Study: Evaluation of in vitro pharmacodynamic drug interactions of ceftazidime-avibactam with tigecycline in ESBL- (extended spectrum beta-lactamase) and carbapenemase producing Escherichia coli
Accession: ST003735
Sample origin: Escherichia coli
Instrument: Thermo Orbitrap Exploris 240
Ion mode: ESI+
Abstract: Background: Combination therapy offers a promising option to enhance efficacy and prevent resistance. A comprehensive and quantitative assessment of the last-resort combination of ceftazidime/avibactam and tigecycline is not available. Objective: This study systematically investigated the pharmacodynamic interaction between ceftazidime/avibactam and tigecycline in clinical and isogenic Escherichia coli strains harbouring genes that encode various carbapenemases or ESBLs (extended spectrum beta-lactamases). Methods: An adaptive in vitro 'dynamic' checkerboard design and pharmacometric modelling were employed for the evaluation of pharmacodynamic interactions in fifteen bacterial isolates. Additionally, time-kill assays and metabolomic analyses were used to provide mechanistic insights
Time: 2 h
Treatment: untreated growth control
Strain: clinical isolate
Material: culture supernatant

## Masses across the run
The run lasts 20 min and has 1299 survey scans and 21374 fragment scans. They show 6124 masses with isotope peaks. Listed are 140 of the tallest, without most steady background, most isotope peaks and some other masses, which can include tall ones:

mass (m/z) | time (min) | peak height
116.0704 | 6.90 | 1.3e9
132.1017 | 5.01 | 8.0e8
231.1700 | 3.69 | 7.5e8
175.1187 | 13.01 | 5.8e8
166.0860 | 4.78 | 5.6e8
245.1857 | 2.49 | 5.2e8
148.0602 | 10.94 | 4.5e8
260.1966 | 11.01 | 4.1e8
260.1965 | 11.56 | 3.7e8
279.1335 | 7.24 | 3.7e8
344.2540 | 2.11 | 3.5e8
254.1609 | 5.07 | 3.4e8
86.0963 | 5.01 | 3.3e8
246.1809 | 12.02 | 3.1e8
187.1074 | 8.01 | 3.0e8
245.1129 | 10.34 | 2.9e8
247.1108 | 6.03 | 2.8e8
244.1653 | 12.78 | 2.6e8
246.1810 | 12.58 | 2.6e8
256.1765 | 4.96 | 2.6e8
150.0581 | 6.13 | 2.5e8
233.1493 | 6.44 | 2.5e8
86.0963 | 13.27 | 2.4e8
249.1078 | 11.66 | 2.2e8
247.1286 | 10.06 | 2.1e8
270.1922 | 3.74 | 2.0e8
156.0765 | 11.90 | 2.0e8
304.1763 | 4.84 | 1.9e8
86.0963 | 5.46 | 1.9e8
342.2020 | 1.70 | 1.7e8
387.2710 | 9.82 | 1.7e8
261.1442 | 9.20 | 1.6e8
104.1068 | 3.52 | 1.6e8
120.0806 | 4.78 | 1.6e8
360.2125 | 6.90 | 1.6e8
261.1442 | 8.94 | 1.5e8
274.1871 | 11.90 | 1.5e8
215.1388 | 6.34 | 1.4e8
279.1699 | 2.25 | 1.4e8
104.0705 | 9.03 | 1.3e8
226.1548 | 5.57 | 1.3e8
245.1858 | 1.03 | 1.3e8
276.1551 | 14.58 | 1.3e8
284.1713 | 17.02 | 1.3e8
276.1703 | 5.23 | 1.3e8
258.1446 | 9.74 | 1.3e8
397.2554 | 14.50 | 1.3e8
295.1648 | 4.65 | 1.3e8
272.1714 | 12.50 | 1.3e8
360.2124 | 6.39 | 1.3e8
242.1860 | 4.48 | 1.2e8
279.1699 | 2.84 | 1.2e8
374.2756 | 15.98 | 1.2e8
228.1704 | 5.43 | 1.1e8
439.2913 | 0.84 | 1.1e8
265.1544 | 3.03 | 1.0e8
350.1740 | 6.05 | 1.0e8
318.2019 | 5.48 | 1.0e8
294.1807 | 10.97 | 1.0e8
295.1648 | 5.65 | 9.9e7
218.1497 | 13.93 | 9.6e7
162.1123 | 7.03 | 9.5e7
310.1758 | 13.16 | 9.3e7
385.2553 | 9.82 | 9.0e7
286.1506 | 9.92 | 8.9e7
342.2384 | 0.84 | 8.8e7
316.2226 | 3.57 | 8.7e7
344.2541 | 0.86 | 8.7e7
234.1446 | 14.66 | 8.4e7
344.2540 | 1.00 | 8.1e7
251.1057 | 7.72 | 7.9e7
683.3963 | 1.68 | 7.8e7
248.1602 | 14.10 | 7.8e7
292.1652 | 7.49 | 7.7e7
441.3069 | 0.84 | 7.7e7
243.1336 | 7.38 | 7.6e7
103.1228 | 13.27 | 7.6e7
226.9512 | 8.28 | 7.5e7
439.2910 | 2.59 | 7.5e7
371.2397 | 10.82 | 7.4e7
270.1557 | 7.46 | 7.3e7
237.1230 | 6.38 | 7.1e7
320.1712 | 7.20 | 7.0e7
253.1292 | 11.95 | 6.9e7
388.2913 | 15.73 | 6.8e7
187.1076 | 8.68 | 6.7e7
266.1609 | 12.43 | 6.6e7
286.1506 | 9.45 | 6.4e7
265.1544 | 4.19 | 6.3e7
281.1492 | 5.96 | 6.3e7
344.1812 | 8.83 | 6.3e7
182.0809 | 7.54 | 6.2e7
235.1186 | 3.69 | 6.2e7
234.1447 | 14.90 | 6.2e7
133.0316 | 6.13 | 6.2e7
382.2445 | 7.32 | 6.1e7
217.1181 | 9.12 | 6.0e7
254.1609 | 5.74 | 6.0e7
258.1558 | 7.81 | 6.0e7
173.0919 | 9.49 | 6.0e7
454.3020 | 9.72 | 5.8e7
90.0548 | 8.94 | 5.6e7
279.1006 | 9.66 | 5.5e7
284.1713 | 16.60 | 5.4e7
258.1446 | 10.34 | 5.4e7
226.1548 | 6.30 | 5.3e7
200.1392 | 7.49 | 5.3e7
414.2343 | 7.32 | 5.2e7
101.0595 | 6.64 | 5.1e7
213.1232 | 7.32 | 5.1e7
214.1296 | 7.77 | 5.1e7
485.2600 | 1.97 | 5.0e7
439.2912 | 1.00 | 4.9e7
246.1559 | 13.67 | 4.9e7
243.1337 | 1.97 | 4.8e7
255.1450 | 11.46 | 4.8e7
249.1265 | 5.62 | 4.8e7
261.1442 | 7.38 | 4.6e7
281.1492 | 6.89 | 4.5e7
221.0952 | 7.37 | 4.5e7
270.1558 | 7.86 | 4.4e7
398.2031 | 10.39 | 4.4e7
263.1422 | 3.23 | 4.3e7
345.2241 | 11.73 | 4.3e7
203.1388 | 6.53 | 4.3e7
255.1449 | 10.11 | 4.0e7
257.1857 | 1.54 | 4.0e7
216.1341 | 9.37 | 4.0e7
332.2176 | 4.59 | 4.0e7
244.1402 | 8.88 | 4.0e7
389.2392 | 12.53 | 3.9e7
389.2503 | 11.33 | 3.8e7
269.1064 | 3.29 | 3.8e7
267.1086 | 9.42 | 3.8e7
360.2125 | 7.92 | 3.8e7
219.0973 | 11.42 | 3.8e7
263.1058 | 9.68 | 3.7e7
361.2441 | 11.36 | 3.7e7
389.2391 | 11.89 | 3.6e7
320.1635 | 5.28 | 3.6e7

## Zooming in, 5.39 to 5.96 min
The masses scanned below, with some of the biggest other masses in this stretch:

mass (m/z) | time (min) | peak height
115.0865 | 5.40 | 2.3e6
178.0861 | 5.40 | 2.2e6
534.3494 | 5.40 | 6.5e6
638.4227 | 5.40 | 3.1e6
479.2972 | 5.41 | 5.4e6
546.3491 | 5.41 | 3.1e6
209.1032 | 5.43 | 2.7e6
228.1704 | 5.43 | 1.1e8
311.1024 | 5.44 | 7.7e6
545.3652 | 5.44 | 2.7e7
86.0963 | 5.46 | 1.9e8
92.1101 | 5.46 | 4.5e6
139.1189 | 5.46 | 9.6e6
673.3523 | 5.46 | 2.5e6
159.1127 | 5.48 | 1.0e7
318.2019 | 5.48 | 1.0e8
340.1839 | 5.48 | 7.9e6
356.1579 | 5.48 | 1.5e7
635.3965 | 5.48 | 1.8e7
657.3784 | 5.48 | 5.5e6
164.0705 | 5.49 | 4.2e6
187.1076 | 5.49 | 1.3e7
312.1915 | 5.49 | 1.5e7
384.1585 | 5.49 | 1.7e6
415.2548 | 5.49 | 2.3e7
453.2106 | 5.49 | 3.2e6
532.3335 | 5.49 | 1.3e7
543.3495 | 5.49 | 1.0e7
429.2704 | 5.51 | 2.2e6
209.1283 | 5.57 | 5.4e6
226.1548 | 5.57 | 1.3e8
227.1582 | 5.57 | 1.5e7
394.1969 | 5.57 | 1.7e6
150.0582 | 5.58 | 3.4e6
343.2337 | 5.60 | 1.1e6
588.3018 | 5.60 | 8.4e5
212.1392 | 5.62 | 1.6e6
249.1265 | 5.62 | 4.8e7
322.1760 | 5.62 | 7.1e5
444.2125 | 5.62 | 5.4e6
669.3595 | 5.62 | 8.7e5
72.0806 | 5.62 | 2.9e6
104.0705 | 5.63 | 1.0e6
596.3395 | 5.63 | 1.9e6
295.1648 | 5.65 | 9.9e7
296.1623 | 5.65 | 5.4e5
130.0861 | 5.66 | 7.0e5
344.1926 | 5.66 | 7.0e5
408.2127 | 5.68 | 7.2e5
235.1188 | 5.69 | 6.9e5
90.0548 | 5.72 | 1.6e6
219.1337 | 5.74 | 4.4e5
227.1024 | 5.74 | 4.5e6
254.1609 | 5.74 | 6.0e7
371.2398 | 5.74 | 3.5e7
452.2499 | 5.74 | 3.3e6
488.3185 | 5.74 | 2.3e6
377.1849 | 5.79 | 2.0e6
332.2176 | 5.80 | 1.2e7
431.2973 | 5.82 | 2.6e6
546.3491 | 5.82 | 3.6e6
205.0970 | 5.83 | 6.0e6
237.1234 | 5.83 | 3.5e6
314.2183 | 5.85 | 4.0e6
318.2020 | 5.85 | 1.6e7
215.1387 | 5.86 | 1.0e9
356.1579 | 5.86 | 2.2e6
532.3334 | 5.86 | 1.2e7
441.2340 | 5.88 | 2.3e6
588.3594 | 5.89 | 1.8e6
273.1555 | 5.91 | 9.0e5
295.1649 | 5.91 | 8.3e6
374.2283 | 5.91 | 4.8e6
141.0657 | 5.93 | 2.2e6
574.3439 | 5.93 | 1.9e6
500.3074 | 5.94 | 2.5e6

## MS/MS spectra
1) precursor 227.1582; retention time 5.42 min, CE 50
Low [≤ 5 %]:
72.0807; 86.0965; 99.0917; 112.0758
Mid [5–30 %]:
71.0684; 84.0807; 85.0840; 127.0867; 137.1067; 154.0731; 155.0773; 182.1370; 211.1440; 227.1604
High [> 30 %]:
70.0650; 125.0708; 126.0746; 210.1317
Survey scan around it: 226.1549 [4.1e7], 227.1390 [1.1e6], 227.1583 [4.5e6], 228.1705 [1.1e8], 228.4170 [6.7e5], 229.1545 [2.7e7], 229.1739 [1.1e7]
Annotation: The ion is C11H20N3O2+. The selected precursor is its M+1 isotope peak.

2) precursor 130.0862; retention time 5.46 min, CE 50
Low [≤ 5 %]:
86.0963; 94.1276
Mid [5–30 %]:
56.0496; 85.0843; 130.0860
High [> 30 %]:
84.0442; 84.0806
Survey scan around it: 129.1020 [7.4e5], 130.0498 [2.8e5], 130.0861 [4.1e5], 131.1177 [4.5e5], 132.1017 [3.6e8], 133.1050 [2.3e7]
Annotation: Tentatively Pipecolic acid, O=C(O)C1CCCCN1 (C6H11NO2, [M+H]+). Class: Carboxylic acids and derivatives.
Structure candidates for C6H11NO2 [M+H]+, most likely first:
- Pipecolic acid, O=C(O)C1CCCCN1: 0.70
- other: 0.30
Fragment ions:
- 130.0860 = C6H12NO2+ precursor
- 84.0806 = C5H10N+ (loss of CH2O2)
- 84.0442 = C4H6NO+ (loss of C2H6O)
- 56.0496 = C3H6N+ (loss of C3H6O2)

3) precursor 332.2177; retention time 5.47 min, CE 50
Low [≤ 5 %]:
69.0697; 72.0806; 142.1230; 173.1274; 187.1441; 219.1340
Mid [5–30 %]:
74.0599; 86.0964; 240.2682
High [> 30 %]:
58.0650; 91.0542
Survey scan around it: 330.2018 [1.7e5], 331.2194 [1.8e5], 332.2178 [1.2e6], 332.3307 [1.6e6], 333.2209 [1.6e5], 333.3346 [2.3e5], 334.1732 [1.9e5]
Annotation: C15H30N3O5+; most likely C15H29N3O5 as [M+H]+. No structure assigned. A better scan would help confirm this. The spectrum may be mixed.
Structure candidates for C15H29N3O5 [M+H]+, most likely first:
- Ile-Thr-Val, CCC(C)C(N)C(=O)NC(C(=O)NC(C(=O)O)C(C)C)C(C)O: 0.45
- Leu-Thr-Val, CC(C)CC(N)C(=O)NC(C(=O)NC(C(=O)O)C(C)C)C(C)O: 0.07
- other: 0.48
Fragment ions:
- 91.0542 = C7H7+
- 86.0964 = C5H12N+
- 74.0599 = C3H8NO+
- 72.0806 = C4H10N+
- 58.0650 = C3H8N+

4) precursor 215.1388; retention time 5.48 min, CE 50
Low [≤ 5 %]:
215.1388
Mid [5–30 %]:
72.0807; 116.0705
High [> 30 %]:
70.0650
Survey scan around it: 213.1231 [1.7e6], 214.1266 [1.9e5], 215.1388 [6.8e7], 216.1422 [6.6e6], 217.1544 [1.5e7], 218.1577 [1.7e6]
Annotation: [M+H]+ of C10H18N2O3; probably H-Pro-Val-OH, CC(C)C(NC(=O)C1CCCN1)C(=O)O or a near isomer. Class: Carboxylic acids and derivatives.
Fragment ions:
- 215.1388 = C10H19N2O3+ precursor
- 116.0705 = C5H10NO2+ (loss of C5H9NO)
- 72.0807 = C4H10N+ (loss of C6H9NO3)
- 70.0650 = C4H8N+ (loss of C6H11NO3)

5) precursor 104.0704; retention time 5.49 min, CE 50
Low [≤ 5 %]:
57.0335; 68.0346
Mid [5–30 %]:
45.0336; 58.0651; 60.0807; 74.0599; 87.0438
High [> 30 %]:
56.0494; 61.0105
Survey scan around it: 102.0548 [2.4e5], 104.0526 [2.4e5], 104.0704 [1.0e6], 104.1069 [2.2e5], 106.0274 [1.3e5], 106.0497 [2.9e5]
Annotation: C4H10NO2+; most likely C4H9NO2 as [M+H]+. No structure assigned.
Structure candidates for C4H9NO2 [M+H]+, most likely first:
- (3-aminooxetan-3-yl)methanol, NC1(CO)COC1: 0.11
- other: 0.89
Fragment ions:
- 87.0438 = C4H7O2+ (loss of NH3)
- 74.0599 = C3H8NO+ (loss of CH2O)
- 60.0807 = C3H10N+ (loss of CO2)
- 58.0651 = C3H8N+ (loss of CH2O2)
- 57.0335 = C3H5O+ (loss of CH5NO)
- 56.0494 = C3H6N+ (loss of CH4O2)
- 45.0336 = C2H5O+ (loss of C2H5NO)

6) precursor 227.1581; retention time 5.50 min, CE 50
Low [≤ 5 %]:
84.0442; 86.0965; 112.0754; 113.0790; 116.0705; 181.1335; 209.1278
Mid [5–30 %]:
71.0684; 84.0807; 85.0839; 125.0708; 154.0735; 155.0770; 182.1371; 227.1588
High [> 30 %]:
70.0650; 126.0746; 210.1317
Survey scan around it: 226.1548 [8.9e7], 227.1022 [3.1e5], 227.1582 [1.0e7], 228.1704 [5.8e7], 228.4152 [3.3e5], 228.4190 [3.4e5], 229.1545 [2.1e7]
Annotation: The ion is C11H20N3O2+. The selected precursor is its M+1 isotope peak.

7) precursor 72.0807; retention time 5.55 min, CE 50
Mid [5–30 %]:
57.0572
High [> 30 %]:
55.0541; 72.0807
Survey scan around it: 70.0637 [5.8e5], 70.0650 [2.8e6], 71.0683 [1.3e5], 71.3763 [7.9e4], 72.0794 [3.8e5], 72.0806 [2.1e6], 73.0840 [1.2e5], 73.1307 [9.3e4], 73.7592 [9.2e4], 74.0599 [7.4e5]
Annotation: The ion is C4H10N+.
Fragment ions:
- 72.0807 = C4H10N+ precursor
- 55.0541 = C4H7+ (loss of NH3)

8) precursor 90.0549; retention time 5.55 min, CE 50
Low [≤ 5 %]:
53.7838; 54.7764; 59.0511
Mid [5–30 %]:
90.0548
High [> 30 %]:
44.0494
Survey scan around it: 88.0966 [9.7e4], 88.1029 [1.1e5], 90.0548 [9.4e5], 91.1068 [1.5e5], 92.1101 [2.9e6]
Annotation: The ion is C3H8NO2+. May be an in-source fragment.
Fragment ions:
- 90.0548 = C3H8NO2+ precursor
- 44.0494 = C2H6N+ (loss of CH2O2)

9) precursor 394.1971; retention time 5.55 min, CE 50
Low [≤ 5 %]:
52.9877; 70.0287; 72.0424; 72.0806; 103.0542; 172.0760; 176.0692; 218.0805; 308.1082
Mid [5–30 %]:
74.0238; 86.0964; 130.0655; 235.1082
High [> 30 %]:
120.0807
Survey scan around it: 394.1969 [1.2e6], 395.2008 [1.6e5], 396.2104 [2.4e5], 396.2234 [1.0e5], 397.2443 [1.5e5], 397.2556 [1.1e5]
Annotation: C19H28N3O6+; most likely C19H27N3O6 as [M+H]+. No structure assigned. Class: Polypeptides.
Fragment ions:
- 235.1082 = C12H15N2O3+ (loss of C7H13NO3)
- 130.0655 = C9H8N+
- 120.0807 = C8H10N+
- 86.0964 = C5H12N+
- 74.0238 = C2H4NO2+

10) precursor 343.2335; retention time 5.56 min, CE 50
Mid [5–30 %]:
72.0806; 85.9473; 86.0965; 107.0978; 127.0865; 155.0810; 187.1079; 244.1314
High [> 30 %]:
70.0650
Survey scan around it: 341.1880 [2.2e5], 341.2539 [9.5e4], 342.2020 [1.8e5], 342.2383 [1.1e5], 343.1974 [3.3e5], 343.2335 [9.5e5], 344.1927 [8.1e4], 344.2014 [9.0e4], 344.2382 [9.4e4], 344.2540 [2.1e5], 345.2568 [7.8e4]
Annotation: C16H31N4O4+; most likely C16H30N4O4 as [M+H]+. No structure assigned.
Fragment ions:
- 187.1079 = C8H15N2O3+ (loss of C8H16N2O)
- 155.0810 = C7H11N2O2+ (loss of C9H20N2O2)
- 127.0865 = C6H11N2O+
- 86.0965 = C5H12N+
- 72.0806 = C4H10N+
- 70.0650 = C4H8N+

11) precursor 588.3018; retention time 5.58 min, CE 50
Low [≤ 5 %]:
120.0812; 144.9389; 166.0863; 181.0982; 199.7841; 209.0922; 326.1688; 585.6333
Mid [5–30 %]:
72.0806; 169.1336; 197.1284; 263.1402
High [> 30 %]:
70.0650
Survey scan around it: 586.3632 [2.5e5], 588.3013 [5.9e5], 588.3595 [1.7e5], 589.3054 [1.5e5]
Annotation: [M+H]+ of C29H41N5O8; a weak lead is CC(C)C(NC(=O)C1CCCN1)C(=O)NC(CCC(=O)O)C(=O)N1CCCC1C(=O)NC(Cc1ccccc1)C(=O)O or something close to it.
Structure candidates for C29H41N5O8 [M+H]+, most likely first:
- CC(C)C(NC(=O)C1CCCN1)C(=O)NC(CCC(=O)O)C(=O)N1CCCC1C(=O)NC(Cc1ccccc1)C(=O)O: 0.39
- CC(C)C(N)C(=O)N1CCCC1C(=O)NC(CCC(=O)O)C(=O)N1CCCC1C(=O)NC(Cc1ccccc1)C(=O)O (in silico): 0.06
- other: 0.55
Fragment ions:
- 197.1284 = C10H17N2O2+
- 169.1336 = C9H17N2O+
- 166.0863 = C9H12NO2+
- 120.0812 = C8H10N+
- 72.0806 = C4H10N+
- 70.0650 = C4H8N+

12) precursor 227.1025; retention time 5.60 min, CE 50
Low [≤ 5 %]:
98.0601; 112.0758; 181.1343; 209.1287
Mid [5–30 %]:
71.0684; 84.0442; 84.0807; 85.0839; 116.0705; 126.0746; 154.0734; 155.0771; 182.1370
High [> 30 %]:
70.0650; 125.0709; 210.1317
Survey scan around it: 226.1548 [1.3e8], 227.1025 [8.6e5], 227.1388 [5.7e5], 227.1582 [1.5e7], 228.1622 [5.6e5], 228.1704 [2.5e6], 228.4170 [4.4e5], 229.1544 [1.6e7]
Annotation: The ion is C10H15N2O4+. A better scan would help confirm this. The spectrum may be mixed.

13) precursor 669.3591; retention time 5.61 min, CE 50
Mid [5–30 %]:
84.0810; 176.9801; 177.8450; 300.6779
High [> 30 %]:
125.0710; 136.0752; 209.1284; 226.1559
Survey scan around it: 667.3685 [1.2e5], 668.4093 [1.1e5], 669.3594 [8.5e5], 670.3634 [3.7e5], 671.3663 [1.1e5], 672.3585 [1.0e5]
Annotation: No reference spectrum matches. Tentative formulas, best first: C33H53N2O12+, score 0.26. Low-mass fragments fit 136.0752 C8H10NO+, 125.0710 C6H9N2O+, 84.0810 C5H10N+. Commonly read as 136.0752 (tyrosine immonium), 84.0810 (lysine or pipecolate immonium), though other structures fit.

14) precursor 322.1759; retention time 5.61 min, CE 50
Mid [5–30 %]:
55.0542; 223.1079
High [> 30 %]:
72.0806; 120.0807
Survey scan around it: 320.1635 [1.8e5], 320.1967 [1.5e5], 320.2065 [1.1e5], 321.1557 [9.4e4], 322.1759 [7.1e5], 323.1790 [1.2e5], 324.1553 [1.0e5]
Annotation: [M+H]+ of C16H23N3O4; probably Val-Phe-Gly, CC(C)C(N)C(=O)NC(Cc1ccccc1)C(=O)NCC(=O)O or a near isomer. Class: Polypeptides.
Fragment ions:
- 223.1079 = C11H15N2O3+ (loss of C5H9NO)
- 120.0807 = C8H10N+
- 72.0806 = C4H10N+
- 55.0542 = C4H7+

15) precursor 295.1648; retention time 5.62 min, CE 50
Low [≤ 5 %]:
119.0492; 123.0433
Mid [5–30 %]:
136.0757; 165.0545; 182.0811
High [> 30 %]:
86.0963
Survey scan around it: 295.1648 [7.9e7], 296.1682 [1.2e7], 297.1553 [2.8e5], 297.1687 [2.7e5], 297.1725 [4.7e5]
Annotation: [M+H]+ of C15H22N2O4; a weak lead is H-Leu-Tyr-OH, CC(C)CC(N)C(=O)NC(Cc1ccc(O)cc1)C(=O)O or something close to it. Class: Carboxylic acids and derivatives.
Fragment ions:
- 182.0811 = C9H12NO3+ (loss of C6H11NO)
- 165.0545 = C9H9O3+ (loss of C6H14N2O)
- 136.0757 = C8H10NO+ (loss of C7H13NO3)
- 86.0963 = C5H12N+

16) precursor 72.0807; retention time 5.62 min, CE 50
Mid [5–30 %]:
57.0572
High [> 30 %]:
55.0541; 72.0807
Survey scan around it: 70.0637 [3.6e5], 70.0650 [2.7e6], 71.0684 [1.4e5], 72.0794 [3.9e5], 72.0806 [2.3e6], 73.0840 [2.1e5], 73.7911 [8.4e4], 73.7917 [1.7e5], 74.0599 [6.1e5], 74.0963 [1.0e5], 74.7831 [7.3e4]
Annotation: The ion is C4H10N+. May be an in-source fragment.
Fragment ions:
- 72.0807 = C4H10N+ precursor
- 55.0541 = C4H7+ (loss of NH3)

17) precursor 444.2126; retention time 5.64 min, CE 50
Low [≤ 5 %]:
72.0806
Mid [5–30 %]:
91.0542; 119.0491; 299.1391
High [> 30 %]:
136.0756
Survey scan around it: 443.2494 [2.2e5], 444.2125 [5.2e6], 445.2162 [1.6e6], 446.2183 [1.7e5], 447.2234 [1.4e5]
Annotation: [M+H]+ of C23H29N3O6; probably Tyr-Tyr-Val, CC(C)C(NC(=O)C(Cc1ccc(O)cc1)NC(=O)C(N)Cc1ccc(O)cc1)C(=O)O or a near isomer. Class: Carboxylic acids and derivatives.
Fragment ions:
- 299.1391 = C17H19N2O3+ (loss of C6H11NO3)
- 136.0756 = C8H10NO+
- 119.0491 = C8H7O+
- 91.0542 = C7H7+

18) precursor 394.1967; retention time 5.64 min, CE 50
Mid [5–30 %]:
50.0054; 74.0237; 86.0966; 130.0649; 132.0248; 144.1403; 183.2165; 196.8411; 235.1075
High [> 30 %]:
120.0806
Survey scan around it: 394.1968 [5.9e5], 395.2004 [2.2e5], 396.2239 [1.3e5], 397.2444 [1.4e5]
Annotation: [M+H]+ of C19H27N3O6; a weak lead is Asp-Phe-Ile, CCC(C)C(NC(=O)C(Cc1ccccc1)NC(=O)C(N)CC(=O)O)C(=O)O or something close to it.
Fragment ions:
- 235.1075 = C12H15N2O3+ (loss of C7H13NO3)
- 130.0649 = C9H8N+
- 120.0806 = C8H10N+
- 86.0966 = C5H12N+
- 74.0237 = C2H4NO2+

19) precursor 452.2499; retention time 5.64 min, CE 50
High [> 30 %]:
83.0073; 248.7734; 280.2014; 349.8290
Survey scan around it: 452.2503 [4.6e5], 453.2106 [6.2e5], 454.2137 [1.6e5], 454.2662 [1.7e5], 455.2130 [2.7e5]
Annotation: Tentative composition C21H34N5O6+. A better scan would help confirm this. Much of the strong signal is not assigned to this ion.

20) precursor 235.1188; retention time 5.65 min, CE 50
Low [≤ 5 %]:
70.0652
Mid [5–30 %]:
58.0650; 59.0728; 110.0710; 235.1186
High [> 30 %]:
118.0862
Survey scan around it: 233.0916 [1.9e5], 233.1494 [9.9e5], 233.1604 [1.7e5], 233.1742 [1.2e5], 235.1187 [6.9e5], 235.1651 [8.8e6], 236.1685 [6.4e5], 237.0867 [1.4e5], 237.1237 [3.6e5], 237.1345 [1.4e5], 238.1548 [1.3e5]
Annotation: [M+H]+ of C11H14N4O2, probably Cyclo(his-pro), O=C1C(Cc2cnc[nH]2)N=C(O)C2CCCN12. Class: Carboxylic acids and derivatives. A better scan would help confirm this. The spectrum may be mixed.
Structure candidates for C11H14N4O2 [M+H]+, most likely first:
- Cyclo(his-pro), O=C1C(Cc2cnc[nH]2)N=C(O)C2CCCN12: 0.71
- other: 0.29
Fragment ions:
- 235.1186 = C11H15N4O2+ precursor
- 118.0862 = C5H12NO2+ (loss of C6H3N3)
- 110.0710 = C5H8N3+ histidine immonium
- 58.0650 = C3H8N+ (loss of C8H7N3O2)

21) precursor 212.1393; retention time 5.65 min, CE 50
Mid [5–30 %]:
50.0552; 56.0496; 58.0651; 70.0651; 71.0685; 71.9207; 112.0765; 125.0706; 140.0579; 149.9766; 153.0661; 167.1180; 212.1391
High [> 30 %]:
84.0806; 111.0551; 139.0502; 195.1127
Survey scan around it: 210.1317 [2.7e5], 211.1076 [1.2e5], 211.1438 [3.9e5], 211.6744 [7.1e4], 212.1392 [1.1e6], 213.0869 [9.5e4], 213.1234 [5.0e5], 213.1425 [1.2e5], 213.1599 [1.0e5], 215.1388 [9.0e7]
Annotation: C10H18N3O2+; most likely C10H17N3O2 as [M+H]+. No structure assigned.
Fragment ions:
- 212.1391 = C10H18N3O2+ precursor
- 195.1127 = C10H15N2O2+ (loss of NH3)
- 167.1180 = C9H15N2O+ (loss of CH3NO)
- 153.0661 = C7H9N2O2+ (loss of C3H9N)
- 139.0502 = C6H7N2O2+ (loss of C4H11N)
- 125.0706 = C6H9N2O+ (loss of C4H9NO)
- 112.0765 = C6H10NO+ (loss of C4H8N2O)
- 111.0551 = C5H7N2O+ (loss of C5H11NO)
- 84.0806 = C5H10N+ (loss of C5H8N2O2)
- 70.0651 = C4H8N+ (loss of C6H10N2O2)
- 58.0651 = C3H8N+ (loss of C7H10N2O2)
- 56.0496 = C3H6N+ (loss of C7H12N2O2)

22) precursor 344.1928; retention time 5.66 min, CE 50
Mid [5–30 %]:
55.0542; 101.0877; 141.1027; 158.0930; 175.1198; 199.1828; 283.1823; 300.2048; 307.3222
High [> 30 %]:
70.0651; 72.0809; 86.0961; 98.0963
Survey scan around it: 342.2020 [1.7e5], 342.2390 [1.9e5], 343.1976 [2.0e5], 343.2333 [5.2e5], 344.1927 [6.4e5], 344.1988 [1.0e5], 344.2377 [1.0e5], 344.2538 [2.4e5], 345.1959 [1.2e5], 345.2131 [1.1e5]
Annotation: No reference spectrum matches. No formula scored well. Low-mass fragments fit 98.0963 C6H12N+, 86.0961 C5H12N+, 72.0809 C4H10N+, 70.0651 C4H8N+, 55.0542 C4H7+. Commonly read as 86.0961 (leucine or isoleucine immonium), 70.0651 (proline immonium), though other structures fit.

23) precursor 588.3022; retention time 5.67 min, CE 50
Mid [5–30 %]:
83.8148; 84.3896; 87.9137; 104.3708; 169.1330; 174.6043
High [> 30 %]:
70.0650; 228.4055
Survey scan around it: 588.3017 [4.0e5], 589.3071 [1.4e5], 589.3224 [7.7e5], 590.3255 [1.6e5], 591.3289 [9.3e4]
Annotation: [M+H]+ of C29H41N5O8; a weak lead is CC(C)C(NC(=O)C1CCCN1)C(=O)NC(CCC(=O)O)C(=O)N1CCCC1C(=O)NC(Cc1ccccc1)C(=O)O or something close to it. A better scan would help confirm this.
Structure candidates for C29H41N5O8 [M+H]+, most likely first:
- CC(C)C(NC(=O)C1CCCN1)C(=O)NC(CCC(=O)O)C(=O)N1CCCC1C(=O)NC(Cc1ccccc1)C(=O)O: 0.35
- CC(C)C(N)C(=O)N1CCCC1C(=O)NC(CCC(=O)O)C(=O)N1CCCC1C(=O)NC(Cc1ccccc1)C(=O)O (in silico): 0.05
- other: 0.60
Fragment ions:
- 169.1330 = C9H17N2O+
- 70.0650 = C4H8N+

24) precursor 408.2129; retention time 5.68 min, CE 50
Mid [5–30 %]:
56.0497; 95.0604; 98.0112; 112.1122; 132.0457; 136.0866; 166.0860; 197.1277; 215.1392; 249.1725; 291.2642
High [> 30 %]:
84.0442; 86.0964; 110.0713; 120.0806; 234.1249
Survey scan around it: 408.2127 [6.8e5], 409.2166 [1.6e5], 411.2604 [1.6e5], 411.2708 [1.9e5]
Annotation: C20H30N3O6+; most likely C20H29N3O6 as [M+H]+. No structure assigned. Class: Polypeptides.
Structure candidates for C20H29N3O6 [M+H]+, most likely first:
- Glu-Leu-Phe, CC(C)CC(NC(=O)C(N)CCC(=O)O)C(=O)NC(Cc1ccccc1)C(=O)O: 0.16
- Glu-Ile-Phe, CCC(C)C(NC(=O)C(N)CCC(=O)O)C(=O)NC(Cc1ccccc1)C(=O)O: 0.11
- other: 0.73
Fragment ions:
- 249.1725 = C15H23NO2+•
- 234.1249 = C14H18O3+•
- 215.1392 = C10H19N2O3+ (loss of C10H11NO3)
- 197.1277 = C10H17N2O2+
- 166.0860 = C9H12NO2+
- 136.0866 = C7H10N3+
- 120.0806 = C8H10N+
- 112.1122 = C7H14N+
- 110.0713 = C5H8N3+
- 95.0604 = C5H7N2+
- 86.0964 = C5H12N+
- 84.0442 = C4H6NO+
- 56.0497 = C3H6N+

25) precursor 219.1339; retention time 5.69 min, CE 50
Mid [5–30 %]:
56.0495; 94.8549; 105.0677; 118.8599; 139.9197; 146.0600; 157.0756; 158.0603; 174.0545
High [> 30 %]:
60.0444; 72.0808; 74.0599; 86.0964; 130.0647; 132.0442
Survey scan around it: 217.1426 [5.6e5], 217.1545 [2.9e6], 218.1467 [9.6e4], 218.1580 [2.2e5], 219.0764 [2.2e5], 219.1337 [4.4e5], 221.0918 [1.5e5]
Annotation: C9H19N2O4+; most likely C9H18N2O4 as [M+H]+. No structure assigned. Class: Carboxylic acids and derivatives.
Fragment ions:
- 130.0647 = C9H8N+
- 86.0964 = C5H12N+ (loss of C4H7NO4)
- 74.0599 = C3H8NO+ (loss of C6H11NO3)
- 72.0808 = C4H10N+ (loss of C5H9NO4)
- 60.0444 = C2H6NO+ (loss of C7H13NO3)
- 56.0495 = C3H6N+ (loss of C6H13NO4)

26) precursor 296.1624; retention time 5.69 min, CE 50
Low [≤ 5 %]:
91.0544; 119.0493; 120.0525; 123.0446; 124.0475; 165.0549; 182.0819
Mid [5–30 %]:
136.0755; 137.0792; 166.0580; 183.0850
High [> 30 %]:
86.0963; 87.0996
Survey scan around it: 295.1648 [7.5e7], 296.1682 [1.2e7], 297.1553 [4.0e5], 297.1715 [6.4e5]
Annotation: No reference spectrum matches. No formula scored well. Low-mass fragments fit 136.0755 C8H10NO+, 86.0963 C5H12N+. Commonly read as 86.0963 (leucine or isoleucine immonium), though other structures fit. The spectrum may be mixed.

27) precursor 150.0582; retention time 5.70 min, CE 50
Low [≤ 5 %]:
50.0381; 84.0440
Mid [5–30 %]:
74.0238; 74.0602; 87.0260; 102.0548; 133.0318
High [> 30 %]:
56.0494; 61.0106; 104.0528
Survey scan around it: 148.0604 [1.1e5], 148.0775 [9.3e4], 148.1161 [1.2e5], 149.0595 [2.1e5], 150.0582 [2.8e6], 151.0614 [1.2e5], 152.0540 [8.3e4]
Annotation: [M+H]+, C5H11NO2S, CSCCC(N)C(=O)O, Methionine [level 2] Isomers are not excluded. (Carboxylic acids and derivatives).
Fragment ions:
- 133.0318 = C5H9O2S+ (loss of NH3)
- 104.0528 = C4H10NS+ (loss of CH2O2)
- 102.0548 = C4H8NO2+ (loss of CH4S)
- 87.0260 = C4H7S+ (loss of CH5NO2)
- 84.0440 = C4H6NO+
- 74.0602 = C3H8NO+ (loss of C2H4OS)
- 74.0238 = C2H4NO2+ (loss of C3H8S)
- 61.0106 = C2H5S+ (loss of C3H7NO2)
- 56.0494 = C3H6N+ (loss of C2H6O2S)

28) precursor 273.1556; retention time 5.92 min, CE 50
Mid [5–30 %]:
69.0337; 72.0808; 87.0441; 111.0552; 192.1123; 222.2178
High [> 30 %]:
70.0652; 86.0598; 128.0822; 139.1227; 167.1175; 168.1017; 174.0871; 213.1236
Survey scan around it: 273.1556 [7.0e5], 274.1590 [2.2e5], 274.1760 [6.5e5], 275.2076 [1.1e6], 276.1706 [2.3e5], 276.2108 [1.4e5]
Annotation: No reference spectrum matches. No formula scored well. Low-mass fragments fit 174.0871 C6H12N3O3+, 168.1017 C9H14NO2+, 167.1175 C9H15N2O+, 139.1227 C8H15N2+, 128.0822 C5H10N3O+, 111.0552 C5H7N2O+, 87.0441 C4H7O2+, 86.0598 C4H8NO+, 72.0808 C4H10N+, 70.0652 C4H8N+, 69.0337 C4H5O+. Commonly read as 70.0652 (proline immonium), though other structures fit.

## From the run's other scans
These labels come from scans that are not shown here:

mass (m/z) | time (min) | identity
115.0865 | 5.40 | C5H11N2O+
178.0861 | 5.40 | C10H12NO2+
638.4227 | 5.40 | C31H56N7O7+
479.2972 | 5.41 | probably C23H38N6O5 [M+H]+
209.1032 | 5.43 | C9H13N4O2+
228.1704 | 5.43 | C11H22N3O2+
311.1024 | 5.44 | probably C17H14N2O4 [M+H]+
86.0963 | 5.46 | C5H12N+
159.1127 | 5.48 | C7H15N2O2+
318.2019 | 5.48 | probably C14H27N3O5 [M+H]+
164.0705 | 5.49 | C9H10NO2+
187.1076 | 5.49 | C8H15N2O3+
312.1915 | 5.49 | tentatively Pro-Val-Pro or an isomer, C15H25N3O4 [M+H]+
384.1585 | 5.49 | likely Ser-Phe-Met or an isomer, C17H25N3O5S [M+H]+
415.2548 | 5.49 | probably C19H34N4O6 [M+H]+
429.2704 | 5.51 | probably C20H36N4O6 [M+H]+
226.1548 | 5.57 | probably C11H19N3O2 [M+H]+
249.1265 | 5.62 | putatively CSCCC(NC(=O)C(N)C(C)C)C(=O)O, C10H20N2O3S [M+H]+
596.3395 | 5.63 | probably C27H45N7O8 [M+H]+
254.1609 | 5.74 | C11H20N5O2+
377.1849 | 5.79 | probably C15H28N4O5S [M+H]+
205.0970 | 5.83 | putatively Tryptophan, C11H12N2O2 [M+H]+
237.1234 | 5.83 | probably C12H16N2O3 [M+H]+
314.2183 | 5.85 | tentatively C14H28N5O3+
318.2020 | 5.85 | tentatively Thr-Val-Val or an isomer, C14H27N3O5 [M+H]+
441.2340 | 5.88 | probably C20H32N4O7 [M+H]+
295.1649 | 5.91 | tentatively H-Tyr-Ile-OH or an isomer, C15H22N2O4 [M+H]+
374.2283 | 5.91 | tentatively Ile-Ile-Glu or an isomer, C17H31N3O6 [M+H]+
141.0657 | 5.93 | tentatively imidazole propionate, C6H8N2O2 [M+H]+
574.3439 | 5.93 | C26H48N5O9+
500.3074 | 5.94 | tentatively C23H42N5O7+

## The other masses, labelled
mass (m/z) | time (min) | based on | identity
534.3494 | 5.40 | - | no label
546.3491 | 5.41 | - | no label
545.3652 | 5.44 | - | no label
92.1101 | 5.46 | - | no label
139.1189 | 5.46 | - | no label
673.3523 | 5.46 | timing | probably [2M+K]+ of the molecule that gives 318.2019 (C14H27N3O5)
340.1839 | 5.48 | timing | probably [M+Na]+ of the molecule that gives 318.2019 (C14H27N3O5)
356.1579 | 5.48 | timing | probably [M+K]+ of the molecule that gives 318.2019 (C14H27N3O5)
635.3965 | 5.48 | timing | probably [2M+H]+ of the molecule that gives 318.2019 (C14H27N3O5)
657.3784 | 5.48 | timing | probably [2M+Na]+ of the molecule that gives 318.2019 (C14H27N3O5)
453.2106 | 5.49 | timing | probably [M+K]+ of the molecule that gives 415.2548 (C19H34N4O6)
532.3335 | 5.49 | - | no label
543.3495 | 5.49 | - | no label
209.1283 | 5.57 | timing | probably [M+H-NH3]+ of the molecule that gives 226.1548 (C11H19N3O2)
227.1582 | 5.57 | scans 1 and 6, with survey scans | probably an isotope peak of 226.1548
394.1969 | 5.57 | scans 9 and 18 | tentatively Asp-Phe-Ile or an isomer, C19H27N3O6 [M+H]+
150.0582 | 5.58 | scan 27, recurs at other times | putatively Methionine, C5H11NO2S [M+H]+ (perhaps background, or a peak's tail)
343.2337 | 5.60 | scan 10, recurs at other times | probably C16H30N4O4 [M+H]+ (perhaps background, or a peak's tail)
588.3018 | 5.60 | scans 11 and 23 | tentatively CC(C)C(NC(=O)C1CCCN1)C(=O)NC(CCC(=O)O)C(=O)N1CCCC1C(=O)NC(Cc1ccccc1)C(=O)O or an isomer, C29H41N5O8 [M+H]+
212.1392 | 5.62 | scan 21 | probably C10H17N3O2 [M+H]+
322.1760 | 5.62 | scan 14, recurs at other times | likely Val-Phe-Gly or an isomer, C16H23N3O4 [M+H]+ (perhaps background, or a peak's tail)
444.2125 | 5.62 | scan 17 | likely Tyr-Tyr-Val or an isomer, C23H29N3O6 [M+H]+
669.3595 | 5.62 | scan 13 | no label
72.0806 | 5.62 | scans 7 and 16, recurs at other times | C4H10N+ (perhaps background, or a peak's tail)
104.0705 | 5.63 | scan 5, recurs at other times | probably C4H9NO2 [M+H]+ (perhaps background, or a peak's tail)
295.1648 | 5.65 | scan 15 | tentatively H-Leu-Tyr-OH or an isomer, C15H22N2O4 [M+H]+
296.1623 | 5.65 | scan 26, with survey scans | probably an isotope peak of 295.1648
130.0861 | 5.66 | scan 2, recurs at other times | tentatively Pipecolic acid, C6H11NO2 [M+H]+ (perhaps background, or a peak's tail)
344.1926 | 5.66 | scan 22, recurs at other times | no label (perhaps background, or a peak's tail)
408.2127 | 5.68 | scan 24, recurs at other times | probably C20H29N3O6 [M+H]+ (perhaps background, or a peak's tail)
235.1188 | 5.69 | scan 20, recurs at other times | likely Cyclo(his-pro), C11H14N4O2 [M+H]+ (the spectrum may be mixed) (perhaps background, or a peak's tail)
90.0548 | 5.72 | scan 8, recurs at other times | C3H8NO2+ (perhaps background, or a peak's tail)
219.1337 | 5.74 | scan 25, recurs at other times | probably C9H18N2O4 [M+H]+ (perhaps background, or a peak's tail)
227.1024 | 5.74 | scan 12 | probably C10H15N2O4+ (the spectrum may be mixed)
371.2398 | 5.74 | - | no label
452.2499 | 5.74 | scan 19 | tentatively C21H34N5O6+ (the spectrum may be mixed)
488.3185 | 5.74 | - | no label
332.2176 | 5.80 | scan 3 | probably C15H29N3O5 [M+H]+ (the spectrum may be mixed)
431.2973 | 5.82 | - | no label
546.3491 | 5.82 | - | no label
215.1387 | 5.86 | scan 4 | likely H-Pro-Val-OH or an isomer, C10H18N2O3 [M+H]+
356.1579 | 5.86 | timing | probably [M+K]+ of the molecule that gives 318.2020 (tentatively Thr-Val-Val or an isomer)
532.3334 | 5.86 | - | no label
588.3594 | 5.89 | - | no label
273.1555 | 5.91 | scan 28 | no label

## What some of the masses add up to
- At 5.48 min, 6 masses probably come from one molecule, C14H27N3O5: 318.2019 [M+H]+, 340.1839 [M+Na]+, 356.1579 [M+K]+, 635.3965 [2M+H]+, 657.3784 [2M+Na]+ and 673.3523 [2M+K]+.
- At 5.49 min, 2 masses probably come from one molecule, C19H34N4O6: 415.2548 [M+H]+ and 453.2106 [M+K]+.
- At 5.57 min, 2 masses probably come from one molecule, C11H19N3O2: 226.1548 [M+H]+ and 209.1283 [M+H-NH3]+.
- At 5.85 min, 2 masses probably come from one molecule, tentatively Thr-Val-Val or an isomer (C14H27N3O5): 318.2020 [M+H]+ and 356.1579 [M+K]+.